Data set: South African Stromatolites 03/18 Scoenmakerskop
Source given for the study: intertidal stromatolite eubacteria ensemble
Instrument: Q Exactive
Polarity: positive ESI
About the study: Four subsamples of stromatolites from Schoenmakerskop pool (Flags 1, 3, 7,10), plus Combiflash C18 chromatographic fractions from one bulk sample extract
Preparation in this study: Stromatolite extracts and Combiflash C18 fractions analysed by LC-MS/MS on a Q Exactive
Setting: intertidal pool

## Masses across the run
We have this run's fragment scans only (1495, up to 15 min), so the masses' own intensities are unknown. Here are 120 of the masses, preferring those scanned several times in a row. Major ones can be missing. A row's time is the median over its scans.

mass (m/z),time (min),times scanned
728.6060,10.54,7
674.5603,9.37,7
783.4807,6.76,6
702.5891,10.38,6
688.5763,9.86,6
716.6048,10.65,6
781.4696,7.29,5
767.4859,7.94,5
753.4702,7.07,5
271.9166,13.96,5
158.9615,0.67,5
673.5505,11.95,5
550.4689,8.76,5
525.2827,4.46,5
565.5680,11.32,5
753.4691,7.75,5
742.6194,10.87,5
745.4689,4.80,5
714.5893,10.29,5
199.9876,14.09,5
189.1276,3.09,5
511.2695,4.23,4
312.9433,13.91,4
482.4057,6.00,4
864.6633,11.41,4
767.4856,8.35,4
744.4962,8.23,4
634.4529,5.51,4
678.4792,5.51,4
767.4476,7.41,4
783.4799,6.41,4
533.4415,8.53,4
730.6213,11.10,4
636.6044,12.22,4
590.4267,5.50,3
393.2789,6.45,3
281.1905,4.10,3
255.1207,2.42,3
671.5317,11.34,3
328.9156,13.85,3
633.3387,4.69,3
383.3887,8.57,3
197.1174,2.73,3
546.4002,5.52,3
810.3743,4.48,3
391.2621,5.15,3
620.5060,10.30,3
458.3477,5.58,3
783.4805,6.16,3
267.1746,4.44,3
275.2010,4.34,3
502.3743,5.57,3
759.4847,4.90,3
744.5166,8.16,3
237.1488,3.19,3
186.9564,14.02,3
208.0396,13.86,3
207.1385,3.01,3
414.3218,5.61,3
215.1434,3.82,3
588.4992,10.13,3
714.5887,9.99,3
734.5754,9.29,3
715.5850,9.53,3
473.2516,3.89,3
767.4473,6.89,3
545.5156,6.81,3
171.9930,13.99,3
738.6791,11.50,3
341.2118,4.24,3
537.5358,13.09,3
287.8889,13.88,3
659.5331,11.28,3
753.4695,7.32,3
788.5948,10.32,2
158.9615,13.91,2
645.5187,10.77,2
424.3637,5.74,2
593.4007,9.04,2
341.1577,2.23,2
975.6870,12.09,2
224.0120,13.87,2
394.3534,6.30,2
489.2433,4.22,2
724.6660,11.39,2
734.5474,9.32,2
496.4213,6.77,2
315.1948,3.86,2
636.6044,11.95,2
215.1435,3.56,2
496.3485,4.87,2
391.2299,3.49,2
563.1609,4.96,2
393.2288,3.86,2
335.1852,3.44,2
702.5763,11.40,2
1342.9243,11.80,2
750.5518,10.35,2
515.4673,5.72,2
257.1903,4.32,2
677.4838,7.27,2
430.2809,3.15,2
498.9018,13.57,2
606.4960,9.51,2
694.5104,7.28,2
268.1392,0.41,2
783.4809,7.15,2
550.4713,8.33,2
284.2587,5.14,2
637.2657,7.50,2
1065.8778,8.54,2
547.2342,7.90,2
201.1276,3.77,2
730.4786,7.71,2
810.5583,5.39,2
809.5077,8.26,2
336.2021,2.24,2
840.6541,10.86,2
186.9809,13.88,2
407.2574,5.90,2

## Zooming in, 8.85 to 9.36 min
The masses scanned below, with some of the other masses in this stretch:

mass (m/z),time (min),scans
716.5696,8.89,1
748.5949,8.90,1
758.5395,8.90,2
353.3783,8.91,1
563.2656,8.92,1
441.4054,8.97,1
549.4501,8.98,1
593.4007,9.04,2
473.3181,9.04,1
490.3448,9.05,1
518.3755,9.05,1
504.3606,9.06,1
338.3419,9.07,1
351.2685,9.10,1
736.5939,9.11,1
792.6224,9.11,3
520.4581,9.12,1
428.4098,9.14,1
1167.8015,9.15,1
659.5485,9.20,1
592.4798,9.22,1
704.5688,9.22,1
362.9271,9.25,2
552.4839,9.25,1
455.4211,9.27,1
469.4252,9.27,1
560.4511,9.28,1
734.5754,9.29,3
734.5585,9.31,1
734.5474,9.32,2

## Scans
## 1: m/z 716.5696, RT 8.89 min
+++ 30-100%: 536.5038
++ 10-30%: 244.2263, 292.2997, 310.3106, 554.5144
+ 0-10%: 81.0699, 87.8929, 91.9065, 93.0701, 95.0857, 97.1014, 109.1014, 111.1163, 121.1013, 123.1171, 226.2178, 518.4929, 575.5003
Best ion formula, uncertain: C40H78NO9+.
Fragment ions:
  m/z 554.5144 C34H68NO4+
  m/z 536.5038 C34H66NO3+
  m/z 518.4929 C34H64NO2+
  m/z 310.3106 C20H40NO+
  m/z 292.2997 C20H38N+
  m/z 244.2263 C14H30NO2+
  m/z 97.1014 C7H13+
  m/z 95.0857 C7H11+
  m/z 81.0699 C6H9+

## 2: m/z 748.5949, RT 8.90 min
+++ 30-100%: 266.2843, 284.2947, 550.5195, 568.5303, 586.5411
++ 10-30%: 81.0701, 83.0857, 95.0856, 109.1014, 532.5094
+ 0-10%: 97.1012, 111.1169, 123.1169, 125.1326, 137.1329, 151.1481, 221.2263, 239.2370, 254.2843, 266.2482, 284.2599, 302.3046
Lipid HexCer 35:0;O4 (C41H81NO10, [M+H]+); chains and positions are not fixed.
Fragment ions:
  m/z 586.5411 C35H72NO5+
  m/z 568.5303 C35H70NO4+
  m/z 550.5195 C35H68NO3+
  m/z 302.3046 C18H40NO2+
  m/z 284.2947 C18H38NO+
  m/z 266.2843 C18H36N+
  m/z 254.2843 C17H36N+
  m/z 123.1169 C9H15+
  m/z 111.1169 C8H15+
  m/z 109.1014 C8H13+
  m/z 97.1012 C7H13+
  m/z 95.0856 C7H11+
  m/z 83.0857 C6H11+
  m/z 81.0701 C6H9+

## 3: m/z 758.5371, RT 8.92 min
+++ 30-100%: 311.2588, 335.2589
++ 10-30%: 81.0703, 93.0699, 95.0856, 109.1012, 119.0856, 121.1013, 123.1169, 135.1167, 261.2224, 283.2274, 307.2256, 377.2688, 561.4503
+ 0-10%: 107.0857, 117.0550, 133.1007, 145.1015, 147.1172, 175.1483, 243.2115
By mass alone: 147.1172 C11H15+, 145.1015 C11H13+, 135.1167 C10H15+, 133.1007 C10H13+, 123.1169 C9H15+, 121.1013 C9H13+, 119.0856 C9H11+, 117.0550 C5H9O3+, 109.1012 C8H13+, 107.0857 C8H11+, 95.0856 C7H11+, 93.0699 C7H9+, 81.0703 C6H9+. Tentative formulas, best first: C48H72NO6+, score 0.42. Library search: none.

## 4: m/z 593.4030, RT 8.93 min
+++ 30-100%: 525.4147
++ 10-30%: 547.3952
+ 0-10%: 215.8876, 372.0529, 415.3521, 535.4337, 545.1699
Best ion formula, uncertain: C32H58NaO8+.

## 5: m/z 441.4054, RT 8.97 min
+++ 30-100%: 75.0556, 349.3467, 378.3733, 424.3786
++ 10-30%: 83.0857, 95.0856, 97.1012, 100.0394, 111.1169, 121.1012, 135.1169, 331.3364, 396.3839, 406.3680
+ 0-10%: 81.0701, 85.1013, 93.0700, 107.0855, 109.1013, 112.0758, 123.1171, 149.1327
Composition C26H53N2O3+; not identified further.
Fragment ions:
  m/z 424.3786 C26H50NO3+ (loss of NH3)
  m/z 406.3680 C26H48NO2+ (loss of H2O + NH3)
  m/z 396.3839 C25H50NO2+ (loss of CH3NO)
  m/z 378.3733 C25H48NO+ (loss of CH5NO2)
  m/z 349.3467 C24H45O+ (loss of C2H8N2O2)
  m/z 331.3364 C24H43+
  m/z 149.1327 C11H17+
  m/z 135.1169 C10H15+
  m/z 123.1171 C9H15+
  m/z 121.1012 C9H13+
  m/z 112.0758 C6H10NO+
  m/z 111.1169 C8H15+
  m/z 109.1013 C8H13+
  m/z 107.0855 C8H11+
  m/z 100.0394 C4H6NO2+
  m/z 97.1012 C7H13+
  m/z 95.0856 C7H11+
  m/z 93.0700 C7H9+
  m/z 85.1013 C6H13+
  m/z 83.0857 C6H11+
  m/z 81.0701 C6H9+
  m/z 75.0556 C2H7N2O+

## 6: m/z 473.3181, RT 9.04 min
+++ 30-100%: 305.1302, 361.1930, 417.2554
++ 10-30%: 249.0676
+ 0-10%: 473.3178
Ion C29H46O3P+, likely [M+H]+ of C29H45O3P; structure open. Class: Benzene and substituted derivatives.
Ranked candidates for C29H45O3P [M+H]+:
  CC(C)(C)c1ccc(OP(C)(=O)Oc2ccc(C(C)(C)C)cc2C(C)(C)C)c(C(C)(C)C)c1 0.25
  bis(2,4-ditert-butylphenyl) methyl phosphite, COP(Oc1ccc(C(C)(C)C)cc1C(C)(C)C)Oc1ccc(C(C)(C)C)cc1C(C)(C)C 0.14
  Cc1cc(C(C)(C)C)c(OP(O)Oc2ccc(C(C)(C)C)cc2C(C)(C)C)c(C(C)(C)C)c1 0.11
  something else 0.50
Fragment ions:
  m/z 473.3178 C29H46O3P+ (precursor)
  m/z 417.2554 C25H38O3P+ (loss of C4H8)
  m/z 361.1930 C21H30O3P+
  m/z 305.1302 C17H22O3P+
  m/z 249.0676 C13H14O3P+

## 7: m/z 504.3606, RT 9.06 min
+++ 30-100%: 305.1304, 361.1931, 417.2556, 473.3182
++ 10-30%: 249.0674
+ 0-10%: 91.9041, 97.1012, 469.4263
Losses from the precursor: CH5N to 473.3182. Tentative formulas, best first: C30H51NO3P+, score 0.24. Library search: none.

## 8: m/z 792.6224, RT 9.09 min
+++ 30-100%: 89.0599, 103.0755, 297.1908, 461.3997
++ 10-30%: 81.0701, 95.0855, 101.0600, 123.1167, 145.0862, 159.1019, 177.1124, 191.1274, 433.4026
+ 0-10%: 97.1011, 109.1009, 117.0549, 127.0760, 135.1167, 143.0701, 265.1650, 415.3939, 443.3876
By mass alone: 159.1019 C8H15O3+, 145.0862 C7H13O3+, 135.1167 C10H15+, 127.0760 C7H11O2+, 123.1167 C9H15+, 117.0549 C5H9O3+, 109.1009 C8H13+, 103.0755 C5H11O2+, 101.0600 C5H9O2+, 97.1011 C7H13+, 95.0855 C7H11+, 89.0599 C4H9O2+, 81.0701 C6H9+. Formula: undetermined. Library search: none.

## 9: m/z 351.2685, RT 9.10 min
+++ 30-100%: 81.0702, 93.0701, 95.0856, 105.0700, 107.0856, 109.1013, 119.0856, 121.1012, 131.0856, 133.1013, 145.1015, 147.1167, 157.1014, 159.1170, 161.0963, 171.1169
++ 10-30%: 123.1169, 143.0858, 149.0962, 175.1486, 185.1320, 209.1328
Composition C25H35O+; not identified further. Class: Prenol lipids.
Fragment ions:
  m/z 209.1328 C16H17+
  m/z 185.1320 C14H17+
  m/z 175.1486 C13H19+
  m/z 171.1169 C13H15+
  m/z 161.0963 C11H13O+
  m/z 159.1170 C12H15+
  m/z 157.1014 C12H13+
  m/z 149.0962 C10H13O+
  m/z 147.1167 C11H15+
  m/z 145.1015 C11H13+
  m/z 143.0858 C11H11+
  m/z 133.1013 C10H13+
  m/z 131.0856 C10H11+
  m/z 123.1169 C9H15+
  m/z 121.1012 C9H13+
  m/z 119.0856 C9H11+
  m/z 109.1013 C8H13+
  m/z 107.0856 C8H11+
  m/z 105.0700 C8H9+
  m/z 95.0856 C7H11+
  m/z 93.0701 C7H9+
  m/z 81.0702 C6H9+

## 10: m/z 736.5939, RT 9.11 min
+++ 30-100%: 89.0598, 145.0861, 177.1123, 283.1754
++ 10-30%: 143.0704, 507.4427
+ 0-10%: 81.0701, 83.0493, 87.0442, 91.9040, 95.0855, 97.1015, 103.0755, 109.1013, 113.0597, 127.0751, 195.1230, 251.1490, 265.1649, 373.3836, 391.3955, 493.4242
Tentative formulas, best first: C40H82NO10+, score 0.79. Assuming C40H82NO10+: assigned product ions: 373.3836 C27H49+, 283.1754 C12H27O7+, 265.1649 C12H25O6+, 251.1490 C11H23O6+, 195.1230 C8H19O5+, 145.0861 C7H13O3+, 143.0704 C7H11O3+, 113.0597 C6H9O2+, 109.1013 C8H13+, 103.0755 C5H11O2+, 95.0855 C7H11+. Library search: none.

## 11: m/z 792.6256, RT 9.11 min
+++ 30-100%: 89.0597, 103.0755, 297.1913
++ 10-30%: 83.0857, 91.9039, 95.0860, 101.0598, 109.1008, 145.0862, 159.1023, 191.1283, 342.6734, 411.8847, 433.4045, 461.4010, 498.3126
By mass alone: 159.1023 C8H15O3+, 145.0862 C7H13O3+, 109.1008 C8H13+, 103.0755 C5H11O2+, 101.0598 C5H9O2+, 95.0860 C7H11+, 89.0597 C4H9O2+, 83.0857 C6H11+. Formula: undetermined. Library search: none.

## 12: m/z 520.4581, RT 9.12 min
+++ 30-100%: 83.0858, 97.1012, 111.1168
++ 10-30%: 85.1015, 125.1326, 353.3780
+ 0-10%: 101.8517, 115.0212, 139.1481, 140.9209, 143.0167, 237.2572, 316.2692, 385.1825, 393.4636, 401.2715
Ion C29H62NO6+, likely [M+NH4]+ of C29H58O6; structure open.
Fragment ions:
  m/z 353.3780 C24H49O+
  m/z 237.2572 C17H33+
  m/z 139.1481 C10H19+
  m/z 125.1326 C9H17+
  m/z 111.1168 C8H15+
  m/z 97.1012 C7H13+
  m/z 85.1015 C6H13+
  m/z 83.0858 C6H11+

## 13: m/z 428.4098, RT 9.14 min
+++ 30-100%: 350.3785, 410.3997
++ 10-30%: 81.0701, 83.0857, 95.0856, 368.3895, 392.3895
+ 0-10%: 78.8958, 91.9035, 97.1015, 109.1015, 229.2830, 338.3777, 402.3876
Likely the lipid Cer 26:0;O2 (C26H53NO3, [M+H]+).
Fragment ions:
  m/z 410.3997 C26H52NO2+ (loss of H2O)
  m/z 392.3895 C26H50NO+ (loss of 2 H2O)
  m/z 368.3895 C24H50NO+ (loss of C2H4O2)
  m/z 350.3785 C24H48N+ (loss of C2H6O3)
  m/z 338.3777 C23H48N+ (loss of C3H6O3)
  m/z 109.1015 C8H13+
  m/z 97.1015 C7H13+
  m/z 95.0856 C7H11+
  m/z 83.0857 C6H11+
  m/z 81.0701 C6H9+

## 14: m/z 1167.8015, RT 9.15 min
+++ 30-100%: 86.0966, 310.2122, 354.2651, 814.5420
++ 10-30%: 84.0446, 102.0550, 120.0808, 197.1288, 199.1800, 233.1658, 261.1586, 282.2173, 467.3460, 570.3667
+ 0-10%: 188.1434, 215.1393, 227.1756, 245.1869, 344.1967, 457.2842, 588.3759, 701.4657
By mass alone: 120.0808 C8H10N+, 102.0550 C4H8NO2+, 86.0966 C5H12N+, 84.0446 C4H6NO+. Formula: undetermined. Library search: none.

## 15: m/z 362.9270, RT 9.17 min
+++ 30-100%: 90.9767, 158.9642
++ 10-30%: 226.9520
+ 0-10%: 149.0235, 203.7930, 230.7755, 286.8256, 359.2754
Likely salt cluster ion.

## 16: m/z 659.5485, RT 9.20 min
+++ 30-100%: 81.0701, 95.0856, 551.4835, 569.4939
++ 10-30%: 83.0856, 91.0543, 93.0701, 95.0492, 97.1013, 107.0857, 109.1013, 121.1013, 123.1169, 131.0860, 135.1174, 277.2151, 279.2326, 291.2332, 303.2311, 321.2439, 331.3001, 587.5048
Tentative formulas, best first: C37H76N2O5P+, score 0.60; C38H75O8+, score 0.24. Top candidate: [M+H]+ of C37H75N2O5P. Assuming C37H76N2O5P+: assigned ions: 331.3001 C23H39O+, 303.2311 C20H31O2+, 291.2332 C19H31O2+, 279.2326 C18H31O2+, 135.1174 C10H15+, 131.0860 C10H11+, 123.1169 C9H15+, 121.1013 C9H13+, 109.1013 C8H13+, 107.0857 C8H11+, 97.1013 C7H13+, 95.0856 C7H11+, 95.0492 C6H7O+, 93.0701 C7H9+, 91.0543 C7H7+, 83.0856 C6H11+, 81.0701 C6H9+. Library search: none.

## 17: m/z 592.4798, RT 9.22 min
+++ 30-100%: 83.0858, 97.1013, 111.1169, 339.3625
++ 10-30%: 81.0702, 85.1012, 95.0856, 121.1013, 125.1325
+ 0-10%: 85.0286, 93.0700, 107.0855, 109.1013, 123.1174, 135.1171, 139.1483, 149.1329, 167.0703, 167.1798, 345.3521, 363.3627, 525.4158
Best ion formula, uncertain: C33H62N5O4+.
Fragment ions:
  m/z 525.4158 C32H53N4O2+
  m/z 363.3627 C25H47O+
  m/z 345.3521 C25H45+
  m/z 339.3625 C23H47O+
  m/z 167.1798 C12H23+
  m/z 167.0703 C9H11O3+
  m/z 149.1329 C11H17+
  m/z 139.1483 C10H19+
  m/z 135.1171 C10H15+
  m/z 125.1325 C9H17+
  m/z 121.1013 C9H13+
  m/z 111.1169 C8H15+
  m/z 109.1013 C8H13+
  m/z 97.1013 C7H13+
  m/z 95.0856 C7H11+
  m/z 93.0700 C7H9+
  m/z 85.1012 C6H13+
  m/z 85.0286 C4H5O2+
  m/z 83.0858 C6H11+
  m/z 81.0702 C6H9+

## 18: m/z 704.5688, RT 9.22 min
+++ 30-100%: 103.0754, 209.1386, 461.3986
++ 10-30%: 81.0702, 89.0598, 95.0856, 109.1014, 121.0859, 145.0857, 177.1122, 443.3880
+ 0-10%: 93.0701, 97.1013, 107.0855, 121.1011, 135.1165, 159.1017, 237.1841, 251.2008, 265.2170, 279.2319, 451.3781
By mass alone: 159.1017 C8H15O3+, 145.0857 C7H13O3+, 135.1165 C10H15+, 121.1011 C9H13+, 121.0859 C5H13O3+, 109.1014 C8H13+, 107.0855 C8H11+, 103.0754 C5H11O2+, 97.1013 C7H13+, 95.0856 C7H11+, 93.0701 C7H9+, 89.0598 C4H9O2+, 81.0702 C6H9+. Formula: undetermined. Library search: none.

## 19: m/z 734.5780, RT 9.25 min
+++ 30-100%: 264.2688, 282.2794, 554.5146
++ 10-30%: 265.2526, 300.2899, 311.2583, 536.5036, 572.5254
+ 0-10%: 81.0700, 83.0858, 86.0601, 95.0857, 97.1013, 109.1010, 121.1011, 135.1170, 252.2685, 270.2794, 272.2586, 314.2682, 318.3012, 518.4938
Ion C40H80NO10+, likely [M+H]+ of C40H79NO10; structure open.
Fragment ions:
  m/z 572.5254 C34H70NO5+
  m/z 554.5146 C34H68NO4+
  m/z 536.5036 C34H66NO3+
  m/z 311.2583 C19H35O3+
  m/z 300.2899 C18H38NO2+
  m/z 282.2794 C18H36NO+
  m/z 272.2586 C16H34NO2+
  m/z 270.2794 C17H36NO+
  m/z 265.2526 C18H33O+
  m/z 264.2688 C18H34N+
  m/z 252.2685 C17H34N+
  m/z 95.0857 C7H11+
  m/z 86.0601 C4H8NO+
  m/z 83.0858 C6H11+
  m/z 81.0700 C6H9+

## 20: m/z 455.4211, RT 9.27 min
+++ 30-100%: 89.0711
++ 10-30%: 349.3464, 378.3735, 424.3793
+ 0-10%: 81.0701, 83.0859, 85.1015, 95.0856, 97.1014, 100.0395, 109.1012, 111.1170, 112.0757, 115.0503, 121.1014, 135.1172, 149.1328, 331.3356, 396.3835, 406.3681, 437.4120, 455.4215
Ion C27H55N2O3+, likely [M+H]+ of C27H54N2O3; structure open. Class: Carboxylic acids and derivatives.
Fragment ions:
  m/z 455.4215 C27H55N2O3+ (precursor)
  m/z 424.3793 C26H50NO3+ (loss of CH5N)
  m/z 406.3681 C26H48NO2+
  m/z 396.3835 C25H50NO2+ (loss of C2H5NO)
  m/z 378.3735 C25H48NO+ (loss of C2H7NO2)
  m/z 349.3464 C24H45O+
  m/z 97.1014 C7H13+
  m/z 89.0711 C3H9N2O+
  m/z 83.0859 C6H11+

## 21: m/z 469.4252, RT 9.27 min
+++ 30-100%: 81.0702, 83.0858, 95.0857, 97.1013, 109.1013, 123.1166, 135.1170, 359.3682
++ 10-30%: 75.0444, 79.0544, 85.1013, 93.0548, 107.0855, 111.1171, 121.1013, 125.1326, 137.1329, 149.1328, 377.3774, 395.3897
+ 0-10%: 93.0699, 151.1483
Lipid MG 26:1 (C29H56O4, [M+H]+); chains and positions are not fixed.
Fragment ions:
  m/z 395.3897 C26H51O2+ (loss of C3H6O2)
  m/z 377.3774 C26H49O+ (loss of C3H8O3)
  m/z 359.3682 C26H47+
  m/z 151.1483 C11H19+
  m/z 149.1328 C11H17+
  m/z 137.1329 C10H17+
  m/z 135.1170 C10H15+
  m/z 125.1326 C9H17+
  m/z 123.1166 C9H15+
  m/z 121.1013 C9H13+
  m/z 111.1171 C8H15+
  m/z 109.1013 C8H13+
  m/z 107.0855 C8H11+
  m/z 97.1013 C7H13+
  m/z 95.0857 C7H11+
  m/z 93.0699 C7H9+
  m/z 93.0548 C3H9O3+
  m/z 85.1013 C6H13+
  m/z 83.0858 C6H11+
  m/z 81.0702 C6H9+
  m/z 79.0544 C6H7+
  m/z 75.0444 C3H7O2+

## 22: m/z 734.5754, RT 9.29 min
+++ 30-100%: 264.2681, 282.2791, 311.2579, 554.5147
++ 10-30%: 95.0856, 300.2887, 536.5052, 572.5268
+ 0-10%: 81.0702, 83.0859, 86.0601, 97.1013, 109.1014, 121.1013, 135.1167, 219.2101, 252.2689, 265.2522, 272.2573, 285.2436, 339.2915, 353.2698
Ion C40H80NO10+, likely [M+H]+ of C40H79NO10; structure open. Class: Sphingolipids.
Fragment ions:
  m/z 572.5268 C34H70NO5+
  m/z 554.5147 C34H68NO4+
  m/z 536.5052 C34H66NO3+
  m/z 353.2698 C21H37O4+
  m/z 311.2579 C19H35O3+
  m/z 285.2436 C17H33O3+
  m/z 282.2791 C18H36NO+
  m/z 265.2522 C18H33O+
  m/z 264.2681 C18H34N+
  m/z 252.2689 C17H34N+
  m/z 219.2101 C16H27+
  m/z 135.1167 C10H15+
  m/z 121.1013 C9H13+
  m/z 109.1014 C8H13+
  m/z 97.1013 C7H13+
  m/z 95.0856 C7H11+
  m/z 86.0601 C4H8NO+
  m/z 83.0859 C6H11+
  m/z 81.0702 C6H9+

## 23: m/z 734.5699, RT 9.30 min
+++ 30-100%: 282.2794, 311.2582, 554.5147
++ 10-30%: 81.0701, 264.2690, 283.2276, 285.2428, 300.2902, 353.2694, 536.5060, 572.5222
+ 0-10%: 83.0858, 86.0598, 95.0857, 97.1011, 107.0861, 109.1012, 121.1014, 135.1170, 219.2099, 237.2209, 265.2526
Best ion formula, uncertain: C40H81NO8P+.
Fragment ions:
  m/z 554.5147 C34H68NO4+
  m/z 536.5060 C34H66NO3+
  m/z 353.2694 C21H37O4+
  m/z 311.2582 C19H35O3+
  m/z 300.2902 C18H38NO2+
  m/z 285.2428 C17H33O3+
  m/z 283.2276 C17H31O3+
  m/z 282.2794 C18H36NO+
  m/z 265.2526 C18H33O+
  m/z 264.2690 C18H34N+
  m/z 237.2209 C16H29O+
  m/z 135.1170 C10H15+
  m/z 121.1014 C9H13+
  m/z 109.1012 C8H13+
  m/z 107.0861 C8H11+
  m/z 97.1011 C7H13+
  m/z 95.0857 C7H11+
  m/z 83.0858 C6H11+
  m/z 81.0701 C6H9+

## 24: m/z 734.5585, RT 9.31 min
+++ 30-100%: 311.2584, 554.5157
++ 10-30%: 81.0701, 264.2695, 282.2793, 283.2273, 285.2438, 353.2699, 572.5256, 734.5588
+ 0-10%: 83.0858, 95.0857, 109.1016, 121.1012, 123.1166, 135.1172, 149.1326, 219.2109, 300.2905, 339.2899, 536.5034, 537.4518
Tentative formulas, best first: C43H76NO8+, score 0.64. Top candidate: [M+H]+ of C43H75NO8. Assuming C43H76NO8+: peaks explained: 572.5256 C34H70NO5+, 554.5157 C34H68NO4+, 537.4518 C33H61O5+, 536.5034 C34H66NO3+, 353.2699 C21H37O4+, 339.2899 C21H39O3+, 311.2584 C19H35O3+, 300.2905 C18H38NO2+, 285.2438 C17H33O3+, 283.2273 C17H31O3+, 282.2793 C18H36NO+, 264.2695 C18H34N+, 219.2109 C16H27+, 149.1326 C11H17+, 135.1172 C10H15+, 123.1166 C9H15+, 121.1012 C9H13+, 109.1016 C8H13+, 95.0857 C7H11+, 83.0858 C6H11+, 81.0701 C6H9+. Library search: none.

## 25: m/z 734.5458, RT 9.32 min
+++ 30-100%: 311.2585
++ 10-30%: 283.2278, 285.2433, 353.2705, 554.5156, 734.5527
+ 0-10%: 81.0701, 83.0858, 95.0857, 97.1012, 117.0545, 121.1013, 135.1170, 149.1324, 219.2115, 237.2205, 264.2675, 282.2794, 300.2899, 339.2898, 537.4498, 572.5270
By mass alone: 135.1170 C10H15+, 121.1013 C9H13+, 117.0545 C5H9O3+, 97.1012 C7H13+, 95.0857 C7H11+, 83.0858 C6H11+, 81.0701 C6H9+. Formula: undetermined. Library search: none.

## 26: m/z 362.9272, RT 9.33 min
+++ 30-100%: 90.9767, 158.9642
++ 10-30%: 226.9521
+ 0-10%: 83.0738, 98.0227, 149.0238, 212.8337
Likely salt cluster ion.

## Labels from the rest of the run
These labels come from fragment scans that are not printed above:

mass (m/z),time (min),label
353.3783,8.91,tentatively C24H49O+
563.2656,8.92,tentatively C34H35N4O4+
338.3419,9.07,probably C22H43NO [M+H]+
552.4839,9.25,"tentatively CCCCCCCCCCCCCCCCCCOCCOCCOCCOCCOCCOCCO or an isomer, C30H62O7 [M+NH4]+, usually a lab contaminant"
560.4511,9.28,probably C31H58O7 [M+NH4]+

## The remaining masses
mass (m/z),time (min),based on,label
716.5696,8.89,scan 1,tentatively C40H78NO9+
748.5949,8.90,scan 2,"HexCer 35:0;O4, C41H81NO10 [M+H]+"
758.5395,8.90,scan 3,unknown
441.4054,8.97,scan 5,C26H53N2O3+
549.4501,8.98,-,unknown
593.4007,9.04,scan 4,tentatively C32H58NaO8+
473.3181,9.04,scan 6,probably C29H45O3P [M+H]+
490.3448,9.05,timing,probably [M+NH4]+ of the molecule that gives 473.3181 (C29H45O3P)
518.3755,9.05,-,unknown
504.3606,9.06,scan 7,unknown
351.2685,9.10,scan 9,C25H35O+
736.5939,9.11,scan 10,unknown
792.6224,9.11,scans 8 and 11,unknown
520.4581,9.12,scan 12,probably C29H58O6 [M+NH4]+
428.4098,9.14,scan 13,"likely Cer 26:0;O2, C26H53NO3 [M+H]+"
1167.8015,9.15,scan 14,unknown
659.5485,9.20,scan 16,unknown
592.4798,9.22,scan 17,tentatively C33H62N5O4+
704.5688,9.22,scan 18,unknown
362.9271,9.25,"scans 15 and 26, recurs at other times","probably a salt cluster ion (perhaps background, or a peak's tail)"
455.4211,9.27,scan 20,probably C27H54N2O3 [M+H]+
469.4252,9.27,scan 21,"MG 26:1, C29H56O4 [M+H]+"
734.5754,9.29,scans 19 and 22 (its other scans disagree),probably C40H79NO10 [M+H]+
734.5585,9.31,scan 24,unknown
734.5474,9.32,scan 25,unknown

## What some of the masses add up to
- At 9.04 min, 2 masses probably come from one molecule, C29H45O3P: 473.3181 [M+H]+ and 490.3448 [M+NH4]+.